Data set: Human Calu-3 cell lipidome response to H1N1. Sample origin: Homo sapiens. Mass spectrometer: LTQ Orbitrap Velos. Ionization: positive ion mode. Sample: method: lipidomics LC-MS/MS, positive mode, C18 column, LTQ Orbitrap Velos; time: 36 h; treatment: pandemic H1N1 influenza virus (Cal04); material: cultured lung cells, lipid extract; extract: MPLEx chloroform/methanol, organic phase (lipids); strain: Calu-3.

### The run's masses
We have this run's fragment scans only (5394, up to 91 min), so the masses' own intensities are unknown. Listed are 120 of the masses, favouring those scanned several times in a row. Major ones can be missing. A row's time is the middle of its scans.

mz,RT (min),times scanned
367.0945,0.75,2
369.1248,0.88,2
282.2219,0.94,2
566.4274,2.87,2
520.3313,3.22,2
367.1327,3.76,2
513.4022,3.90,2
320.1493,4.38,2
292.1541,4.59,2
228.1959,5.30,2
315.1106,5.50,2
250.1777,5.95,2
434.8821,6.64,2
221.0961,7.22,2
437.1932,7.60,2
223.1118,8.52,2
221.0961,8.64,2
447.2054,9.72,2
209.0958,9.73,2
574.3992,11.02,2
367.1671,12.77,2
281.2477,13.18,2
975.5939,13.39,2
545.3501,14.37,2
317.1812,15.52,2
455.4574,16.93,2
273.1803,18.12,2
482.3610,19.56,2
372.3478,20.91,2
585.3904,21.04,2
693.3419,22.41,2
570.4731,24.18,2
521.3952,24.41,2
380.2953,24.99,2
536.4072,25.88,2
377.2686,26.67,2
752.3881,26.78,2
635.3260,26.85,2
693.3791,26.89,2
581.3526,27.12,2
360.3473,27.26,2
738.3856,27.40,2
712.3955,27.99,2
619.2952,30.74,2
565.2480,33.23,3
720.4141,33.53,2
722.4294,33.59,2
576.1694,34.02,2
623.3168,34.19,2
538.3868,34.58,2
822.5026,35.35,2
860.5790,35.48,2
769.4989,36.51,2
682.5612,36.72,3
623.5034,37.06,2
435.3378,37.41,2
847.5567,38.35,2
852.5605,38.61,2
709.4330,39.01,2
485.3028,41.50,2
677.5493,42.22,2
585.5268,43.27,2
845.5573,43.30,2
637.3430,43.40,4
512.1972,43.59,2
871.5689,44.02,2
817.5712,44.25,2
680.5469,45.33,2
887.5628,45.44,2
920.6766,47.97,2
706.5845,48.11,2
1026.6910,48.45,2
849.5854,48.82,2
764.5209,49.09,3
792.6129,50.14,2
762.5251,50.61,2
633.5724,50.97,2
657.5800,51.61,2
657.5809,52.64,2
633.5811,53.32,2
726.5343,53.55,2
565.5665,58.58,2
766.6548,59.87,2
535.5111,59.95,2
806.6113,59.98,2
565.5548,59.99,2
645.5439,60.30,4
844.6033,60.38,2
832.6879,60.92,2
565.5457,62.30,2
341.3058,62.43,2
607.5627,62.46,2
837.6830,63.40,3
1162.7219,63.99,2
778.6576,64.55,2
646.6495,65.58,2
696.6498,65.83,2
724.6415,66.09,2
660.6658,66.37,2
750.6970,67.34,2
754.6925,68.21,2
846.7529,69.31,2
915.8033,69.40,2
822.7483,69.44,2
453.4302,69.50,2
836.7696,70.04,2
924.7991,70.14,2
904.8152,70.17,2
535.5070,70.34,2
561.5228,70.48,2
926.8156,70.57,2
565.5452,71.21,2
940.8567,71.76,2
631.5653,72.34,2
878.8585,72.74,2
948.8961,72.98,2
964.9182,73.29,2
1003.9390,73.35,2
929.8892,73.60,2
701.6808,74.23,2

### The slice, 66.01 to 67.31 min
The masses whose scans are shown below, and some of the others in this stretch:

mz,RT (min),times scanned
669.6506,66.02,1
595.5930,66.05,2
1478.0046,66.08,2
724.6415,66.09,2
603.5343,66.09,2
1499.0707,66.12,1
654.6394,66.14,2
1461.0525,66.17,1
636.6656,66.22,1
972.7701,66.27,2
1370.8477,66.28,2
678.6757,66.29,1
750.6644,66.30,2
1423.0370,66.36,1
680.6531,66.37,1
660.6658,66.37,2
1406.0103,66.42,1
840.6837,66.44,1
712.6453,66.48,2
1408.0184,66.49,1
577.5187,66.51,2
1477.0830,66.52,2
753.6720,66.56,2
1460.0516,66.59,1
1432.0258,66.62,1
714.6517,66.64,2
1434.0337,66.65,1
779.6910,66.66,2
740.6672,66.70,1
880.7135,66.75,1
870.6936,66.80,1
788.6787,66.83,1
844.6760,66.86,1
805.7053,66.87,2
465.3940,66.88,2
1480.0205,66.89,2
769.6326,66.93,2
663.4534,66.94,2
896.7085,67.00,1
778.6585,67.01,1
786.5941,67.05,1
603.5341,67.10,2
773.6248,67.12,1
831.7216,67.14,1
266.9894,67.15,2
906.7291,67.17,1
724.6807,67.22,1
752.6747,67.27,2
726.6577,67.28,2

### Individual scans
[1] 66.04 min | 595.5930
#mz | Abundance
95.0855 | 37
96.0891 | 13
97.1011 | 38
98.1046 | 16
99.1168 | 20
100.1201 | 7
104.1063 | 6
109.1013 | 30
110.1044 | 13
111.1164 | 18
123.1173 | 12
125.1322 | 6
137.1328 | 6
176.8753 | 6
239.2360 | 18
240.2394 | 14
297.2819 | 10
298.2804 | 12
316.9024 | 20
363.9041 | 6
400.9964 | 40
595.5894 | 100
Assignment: By mass alone: 111.1164 C8H15+, 109.1013 C8H13+, 99.1168 C7H15+, 97.1011 C7H13+, 95.0855 C7H11+. Formula: undetermined. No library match.

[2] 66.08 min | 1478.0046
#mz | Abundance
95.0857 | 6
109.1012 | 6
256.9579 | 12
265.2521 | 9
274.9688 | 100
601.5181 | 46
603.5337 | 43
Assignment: Assigned ions: 274.9688 C3H10NaO9P2+, 265.2521 C18H33O+, 256.9579 C3H8NaO8P2+. Tentatively the lipid CL 72:5 (C81H148O17P2, [M+Na]+). Confidence 0.58.

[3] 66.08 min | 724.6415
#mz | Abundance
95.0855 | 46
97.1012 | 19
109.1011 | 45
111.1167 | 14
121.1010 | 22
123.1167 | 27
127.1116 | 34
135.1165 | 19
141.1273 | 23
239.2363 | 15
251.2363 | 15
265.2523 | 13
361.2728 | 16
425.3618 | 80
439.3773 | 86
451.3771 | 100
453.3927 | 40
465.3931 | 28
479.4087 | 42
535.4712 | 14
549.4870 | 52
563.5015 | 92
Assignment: Assigned product ions: 563.5015 C36H67O4+, 549.4870 C35H65O4+, 451.3771 C28H51O4+, 439.3773 C27H51O4+, 425.3618 C26H49O4+, 95.0855 C7H11+. [M+NH4]+ of TG 41:1, C44H82O6 (rule-based lipid annotation).

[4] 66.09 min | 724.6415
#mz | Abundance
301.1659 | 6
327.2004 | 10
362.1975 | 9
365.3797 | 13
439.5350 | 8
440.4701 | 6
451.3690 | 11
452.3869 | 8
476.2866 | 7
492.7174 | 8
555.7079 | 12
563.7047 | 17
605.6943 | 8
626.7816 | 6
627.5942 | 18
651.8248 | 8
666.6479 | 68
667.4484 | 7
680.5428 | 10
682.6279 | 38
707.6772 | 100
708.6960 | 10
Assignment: Losses from the precursor: C2H2O to 682.6279. The ion is C44H86NO6+. A better scan would help confirm this.

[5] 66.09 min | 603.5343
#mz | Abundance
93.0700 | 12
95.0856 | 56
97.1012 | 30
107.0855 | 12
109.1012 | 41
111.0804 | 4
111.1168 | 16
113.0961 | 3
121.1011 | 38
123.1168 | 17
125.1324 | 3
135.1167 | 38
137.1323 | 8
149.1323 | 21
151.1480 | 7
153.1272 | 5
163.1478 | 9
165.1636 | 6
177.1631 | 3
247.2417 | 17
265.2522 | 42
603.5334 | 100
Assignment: Fragments: 265.2522 C18H33O+, 95.0856 C7H11+. The ion is C39H71O4+. Confidence 1.00.

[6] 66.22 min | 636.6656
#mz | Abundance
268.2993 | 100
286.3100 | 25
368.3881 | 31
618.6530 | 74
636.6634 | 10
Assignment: Assigned ions: 618.6530 C42H84NO+, 368.3881 C24H50NO+, 286.3100 C18H40NO+, 268.2993 C18H38N+. Likely formula C42H85NO2 ([M+H]+, ion C42H86NO2+). Confidence 1.00.
Chance of each structure for C42H85NO2 [M+H]+: N-[(2S,3R)-3-hydroxyoctadecan-2-yl]tetracosanamide, CCCCCCCCCCCCCCCCCCCCCCCC(=O)NC(C)C(O)CCCCCCCCCCCCCCC 0.52; N-(1-hydroxyoctadecan-2-yl)tetracosanamide, CCCCCCCCCCCCCCCCCCCCCCCC(=O)NC(CO)CCCCCCCCCCCCCCCC 0.05; not listed 0.43

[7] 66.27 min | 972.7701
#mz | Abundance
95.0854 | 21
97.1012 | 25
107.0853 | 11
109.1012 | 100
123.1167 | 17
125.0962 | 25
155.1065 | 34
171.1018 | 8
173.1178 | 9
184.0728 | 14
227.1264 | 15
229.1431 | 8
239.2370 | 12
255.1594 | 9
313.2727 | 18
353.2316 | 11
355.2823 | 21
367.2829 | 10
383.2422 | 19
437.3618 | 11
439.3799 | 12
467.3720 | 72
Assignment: By mass alone: 125.0962 C8H13O+, 123.1167 C9H15+, 109.1012 C8H13+, 97.1012 C7H13+, 95.0854 C7H11+. Formula: undetermined. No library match.

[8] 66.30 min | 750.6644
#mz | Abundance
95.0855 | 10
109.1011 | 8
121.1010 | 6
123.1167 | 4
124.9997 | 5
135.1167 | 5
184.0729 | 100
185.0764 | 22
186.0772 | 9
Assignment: By mass alone: 135.1167 C10H15+, 121.1010 C9H13+, 109.1011 C8H13+, 95.0855 C7H11+. Formula: undetermined. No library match.

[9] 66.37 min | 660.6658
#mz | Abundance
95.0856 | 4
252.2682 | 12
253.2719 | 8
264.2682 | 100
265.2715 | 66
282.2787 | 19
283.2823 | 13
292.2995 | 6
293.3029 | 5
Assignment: Assigned ions: 292.2995 C20H38N+, 282.2787 C18H36NO+, 264.2682 C18H34N+, 252.2682 C17H34N+. Lipid: Cer 18:1;O2/26:0 (C44H87NO3, [M+H-H2O]+).

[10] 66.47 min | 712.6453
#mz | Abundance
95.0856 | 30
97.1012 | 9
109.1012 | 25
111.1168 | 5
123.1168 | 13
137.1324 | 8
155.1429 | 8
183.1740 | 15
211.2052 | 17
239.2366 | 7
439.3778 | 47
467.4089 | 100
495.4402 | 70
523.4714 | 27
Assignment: Fragment formulas: 523.4714 C33H63O4+, 495.4402 C31H59O4+, 467.4089 C29H55O4+, 439.3778 C27H51O4+, 109.1012 C8H13+, 95.0856 C7H11+. Lipid: TG 40:0 (C43H82O6, [M+NH4]+).

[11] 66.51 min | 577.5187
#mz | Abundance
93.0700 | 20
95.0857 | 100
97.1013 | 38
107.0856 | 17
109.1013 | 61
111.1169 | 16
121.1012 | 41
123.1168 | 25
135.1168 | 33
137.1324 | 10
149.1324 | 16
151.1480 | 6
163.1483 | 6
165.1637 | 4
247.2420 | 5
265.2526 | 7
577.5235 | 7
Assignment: Assigned ions: 135.1168 C10H15+, 123.1168 C9H15+, 121.1012 C9H13+, 109.1013 C8H13+, 97.1013 C7H13+, 95.0857 C7H11+. The ion is C37H69O4+. Confidence 1.00.

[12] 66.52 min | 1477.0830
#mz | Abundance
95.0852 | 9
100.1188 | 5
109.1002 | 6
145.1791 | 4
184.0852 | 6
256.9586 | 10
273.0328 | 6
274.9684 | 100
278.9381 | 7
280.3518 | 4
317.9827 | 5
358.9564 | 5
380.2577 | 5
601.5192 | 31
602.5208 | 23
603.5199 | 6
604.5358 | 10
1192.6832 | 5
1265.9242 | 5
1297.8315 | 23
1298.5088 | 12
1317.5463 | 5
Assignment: By mass alone: 109.1002 C8H13+, 95.0852 C7H11+. Formula: undetermined. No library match.

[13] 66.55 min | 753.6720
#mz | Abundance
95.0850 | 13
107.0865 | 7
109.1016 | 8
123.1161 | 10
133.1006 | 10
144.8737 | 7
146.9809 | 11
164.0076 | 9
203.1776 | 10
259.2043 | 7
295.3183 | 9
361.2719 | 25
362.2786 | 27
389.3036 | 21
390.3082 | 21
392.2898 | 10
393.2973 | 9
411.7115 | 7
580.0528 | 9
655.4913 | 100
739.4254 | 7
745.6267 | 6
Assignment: By mass alone: 133.1006 C10H13+, 123.1161 C9H15+, 109.1016 C8H13+, 95.0850 C7H11+. Formula: undetermined. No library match.

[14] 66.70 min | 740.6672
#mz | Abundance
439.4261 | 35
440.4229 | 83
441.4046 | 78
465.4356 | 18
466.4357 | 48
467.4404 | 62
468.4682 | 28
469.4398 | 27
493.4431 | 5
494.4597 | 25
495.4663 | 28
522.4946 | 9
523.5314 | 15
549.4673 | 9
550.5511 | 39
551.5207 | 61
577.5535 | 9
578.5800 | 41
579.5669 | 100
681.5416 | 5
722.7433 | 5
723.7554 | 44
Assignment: Formula candidates: C47H86N3O3+, score 0.33. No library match.

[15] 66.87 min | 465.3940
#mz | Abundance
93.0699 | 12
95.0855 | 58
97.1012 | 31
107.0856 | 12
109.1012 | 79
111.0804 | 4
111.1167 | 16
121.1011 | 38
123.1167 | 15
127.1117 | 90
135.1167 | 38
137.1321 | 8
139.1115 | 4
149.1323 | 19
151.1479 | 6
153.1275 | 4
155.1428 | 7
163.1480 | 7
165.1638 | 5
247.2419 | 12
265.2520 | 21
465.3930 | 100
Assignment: The ion is C29H53O4+. Confidence 0.98.

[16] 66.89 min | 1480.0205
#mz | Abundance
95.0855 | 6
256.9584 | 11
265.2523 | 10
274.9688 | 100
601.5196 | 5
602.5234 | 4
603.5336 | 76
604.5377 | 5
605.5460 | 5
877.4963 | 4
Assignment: Fragment formulas: 274.9688 C3H10NaO9P2+, 265.2523 C18H33O+, 256.9584 C3H8NaO8P2+. Likely formula C81H150O17P2 ([M+Na]+, ion C81H150NaO17P2+). Confidence 0.74. Likely class: Glycerophospholipids.

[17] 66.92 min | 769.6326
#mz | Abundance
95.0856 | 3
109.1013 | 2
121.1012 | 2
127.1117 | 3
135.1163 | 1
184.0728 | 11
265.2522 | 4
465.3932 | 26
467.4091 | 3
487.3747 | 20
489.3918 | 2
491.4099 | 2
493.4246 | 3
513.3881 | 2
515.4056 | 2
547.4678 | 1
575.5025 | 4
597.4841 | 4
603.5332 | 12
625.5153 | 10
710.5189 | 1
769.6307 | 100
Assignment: By mass alone: 135.1163 C10H15+, 121.1012 C9H13+, 109.1013 C8H13+, 95.0856 C7H11+. Formula: undetermined. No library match.

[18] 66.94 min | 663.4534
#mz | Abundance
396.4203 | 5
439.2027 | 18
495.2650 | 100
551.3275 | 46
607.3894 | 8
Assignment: Assigned ions: 551.3275 C34H48O4P+, 495.2650 C30H40O4P+. C42H63O4P, seen as [M+H]+. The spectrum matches Tris(2,4-di-tert-butylphenyl)phosphate, CC(C)(C)c1ccc(OP(=O)(Oc2ccc(C(C)(C)C)cc2C(C)(C)C)Oc2ccc(C(C)(C)C)cc2C(C)(C)C)c(C(C)(C)C)c1 (MSI level 2).

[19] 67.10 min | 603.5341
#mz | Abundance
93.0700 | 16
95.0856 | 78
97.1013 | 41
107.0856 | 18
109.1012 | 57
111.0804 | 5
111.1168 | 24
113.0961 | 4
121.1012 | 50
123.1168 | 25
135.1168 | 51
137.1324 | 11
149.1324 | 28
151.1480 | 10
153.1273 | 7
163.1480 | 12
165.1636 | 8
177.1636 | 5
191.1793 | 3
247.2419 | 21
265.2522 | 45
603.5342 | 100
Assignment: Peaks explained: 265.2522 C18H33O+, 135.1168 C10H15+, 121.1012 C9H13+, 109.1012 C8H13+, 97.1013 C7H13+, 95.0856 C7H11+. Likely formula C39H72O5 ([M+H-H2O]+, ion C39H71O4+). Confidence 0.96.

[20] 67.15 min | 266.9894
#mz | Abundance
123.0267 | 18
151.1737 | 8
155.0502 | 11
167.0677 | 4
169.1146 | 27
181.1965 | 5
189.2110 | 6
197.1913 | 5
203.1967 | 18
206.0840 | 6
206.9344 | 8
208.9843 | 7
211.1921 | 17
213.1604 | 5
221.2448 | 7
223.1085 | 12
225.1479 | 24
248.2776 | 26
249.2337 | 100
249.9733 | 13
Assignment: Likely inorganic or metal-containing ion. A better scan would help confirm this. Confidence 0.78.

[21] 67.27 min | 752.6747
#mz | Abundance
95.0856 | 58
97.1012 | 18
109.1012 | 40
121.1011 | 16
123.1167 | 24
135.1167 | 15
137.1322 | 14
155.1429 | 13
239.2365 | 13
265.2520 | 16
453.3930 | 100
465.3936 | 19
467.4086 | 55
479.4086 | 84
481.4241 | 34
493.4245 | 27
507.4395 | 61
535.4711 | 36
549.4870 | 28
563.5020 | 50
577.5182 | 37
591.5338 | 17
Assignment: Fragment formulas: 479.4086 C30H55O4+, 453.3930 C28H53O4+. [M+NH4]+ of TG 43:1, C46H86O6 (rule-based lipid annotation).

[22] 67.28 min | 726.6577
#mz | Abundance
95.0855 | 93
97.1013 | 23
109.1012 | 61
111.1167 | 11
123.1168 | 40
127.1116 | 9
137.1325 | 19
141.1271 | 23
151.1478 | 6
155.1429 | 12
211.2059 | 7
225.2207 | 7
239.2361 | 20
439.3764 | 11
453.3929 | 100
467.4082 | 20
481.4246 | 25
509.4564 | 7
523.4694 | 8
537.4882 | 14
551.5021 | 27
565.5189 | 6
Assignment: Fragments: 453.3929 C28H53O4+, 123.1168 C9H15+, 109.1012 C8H13+, 95.0855 C7H11+. Lipid: TG 41:0 (C44H84O6, [M+NH4]+).

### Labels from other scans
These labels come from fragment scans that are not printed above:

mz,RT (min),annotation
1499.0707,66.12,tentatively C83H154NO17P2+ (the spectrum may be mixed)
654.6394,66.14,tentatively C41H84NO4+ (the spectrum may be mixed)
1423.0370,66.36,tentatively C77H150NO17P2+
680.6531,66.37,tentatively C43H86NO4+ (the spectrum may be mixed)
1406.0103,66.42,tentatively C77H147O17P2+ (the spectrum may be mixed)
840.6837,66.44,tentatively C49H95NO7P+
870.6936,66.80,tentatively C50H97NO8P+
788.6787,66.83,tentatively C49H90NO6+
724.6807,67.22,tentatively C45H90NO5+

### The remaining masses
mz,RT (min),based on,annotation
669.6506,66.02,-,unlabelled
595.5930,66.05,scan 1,unlabelled
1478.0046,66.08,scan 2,"tentatively CL 72:5, C81H148O17P2 [M+Na]+"
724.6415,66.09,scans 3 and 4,"TG 41:1, C44H82O6 [M+NH4]+"
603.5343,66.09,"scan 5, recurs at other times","C39H71O4+ (perhaps background, or a peak's tail)"
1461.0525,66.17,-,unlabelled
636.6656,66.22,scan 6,probably C42H85NO2 [M+H]+
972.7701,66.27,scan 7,unlabelled
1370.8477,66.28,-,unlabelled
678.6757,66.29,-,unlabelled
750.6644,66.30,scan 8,unlabelled
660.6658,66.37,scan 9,"Cer 18:1;O2/26:0, C44H87NO3 [M+H-H2O]+"
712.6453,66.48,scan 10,"TG 40:0, C43H82O6 [M+NH4]+"
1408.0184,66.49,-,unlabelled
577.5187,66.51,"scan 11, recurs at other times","C37H69O4+ (perhaps background, or a peak's tail)"
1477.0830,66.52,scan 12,unlabelled
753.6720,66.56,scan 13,unlabelled
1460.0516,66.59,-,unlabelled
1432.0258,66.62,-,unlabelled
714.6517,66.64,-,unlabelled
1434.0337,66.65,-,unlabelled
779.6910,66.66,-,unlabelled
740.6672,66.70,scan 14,unlabelled
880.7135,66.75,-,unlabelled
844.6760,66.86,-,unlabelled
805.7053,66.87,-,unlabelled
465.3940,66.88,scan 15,C29H53O4+
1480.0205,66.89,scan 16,probably C81H150O17P2 [M+Na]+
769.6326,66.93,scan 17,unlabelled
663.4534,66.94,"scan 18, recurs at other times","putatively Tris(2,4-di-tert-butylphenyl)phosphate, C42H63O4P [M+H]+, usually a lab contaminant (perhaps background, or a peak's tail)"
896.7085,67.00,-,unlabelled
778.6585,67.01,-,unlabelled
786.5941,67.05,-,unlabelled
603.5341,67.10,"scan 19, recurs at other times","probably C39H72O5 [M+H-H2O]+ (perhaps background, or a peak's tail)"
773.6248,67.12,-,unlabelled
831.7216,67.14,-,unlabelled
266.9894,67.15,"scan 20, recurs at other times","probably an inorganic or metal-containing ion (perhaps background, or a peak's tail)"
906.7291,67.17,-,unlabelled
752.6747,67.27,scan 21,"TG 43:1, C46H86O6 [M+NH4]+"
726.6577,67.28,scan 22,"TG 41:0, C44H84O6 [M+NH4]+"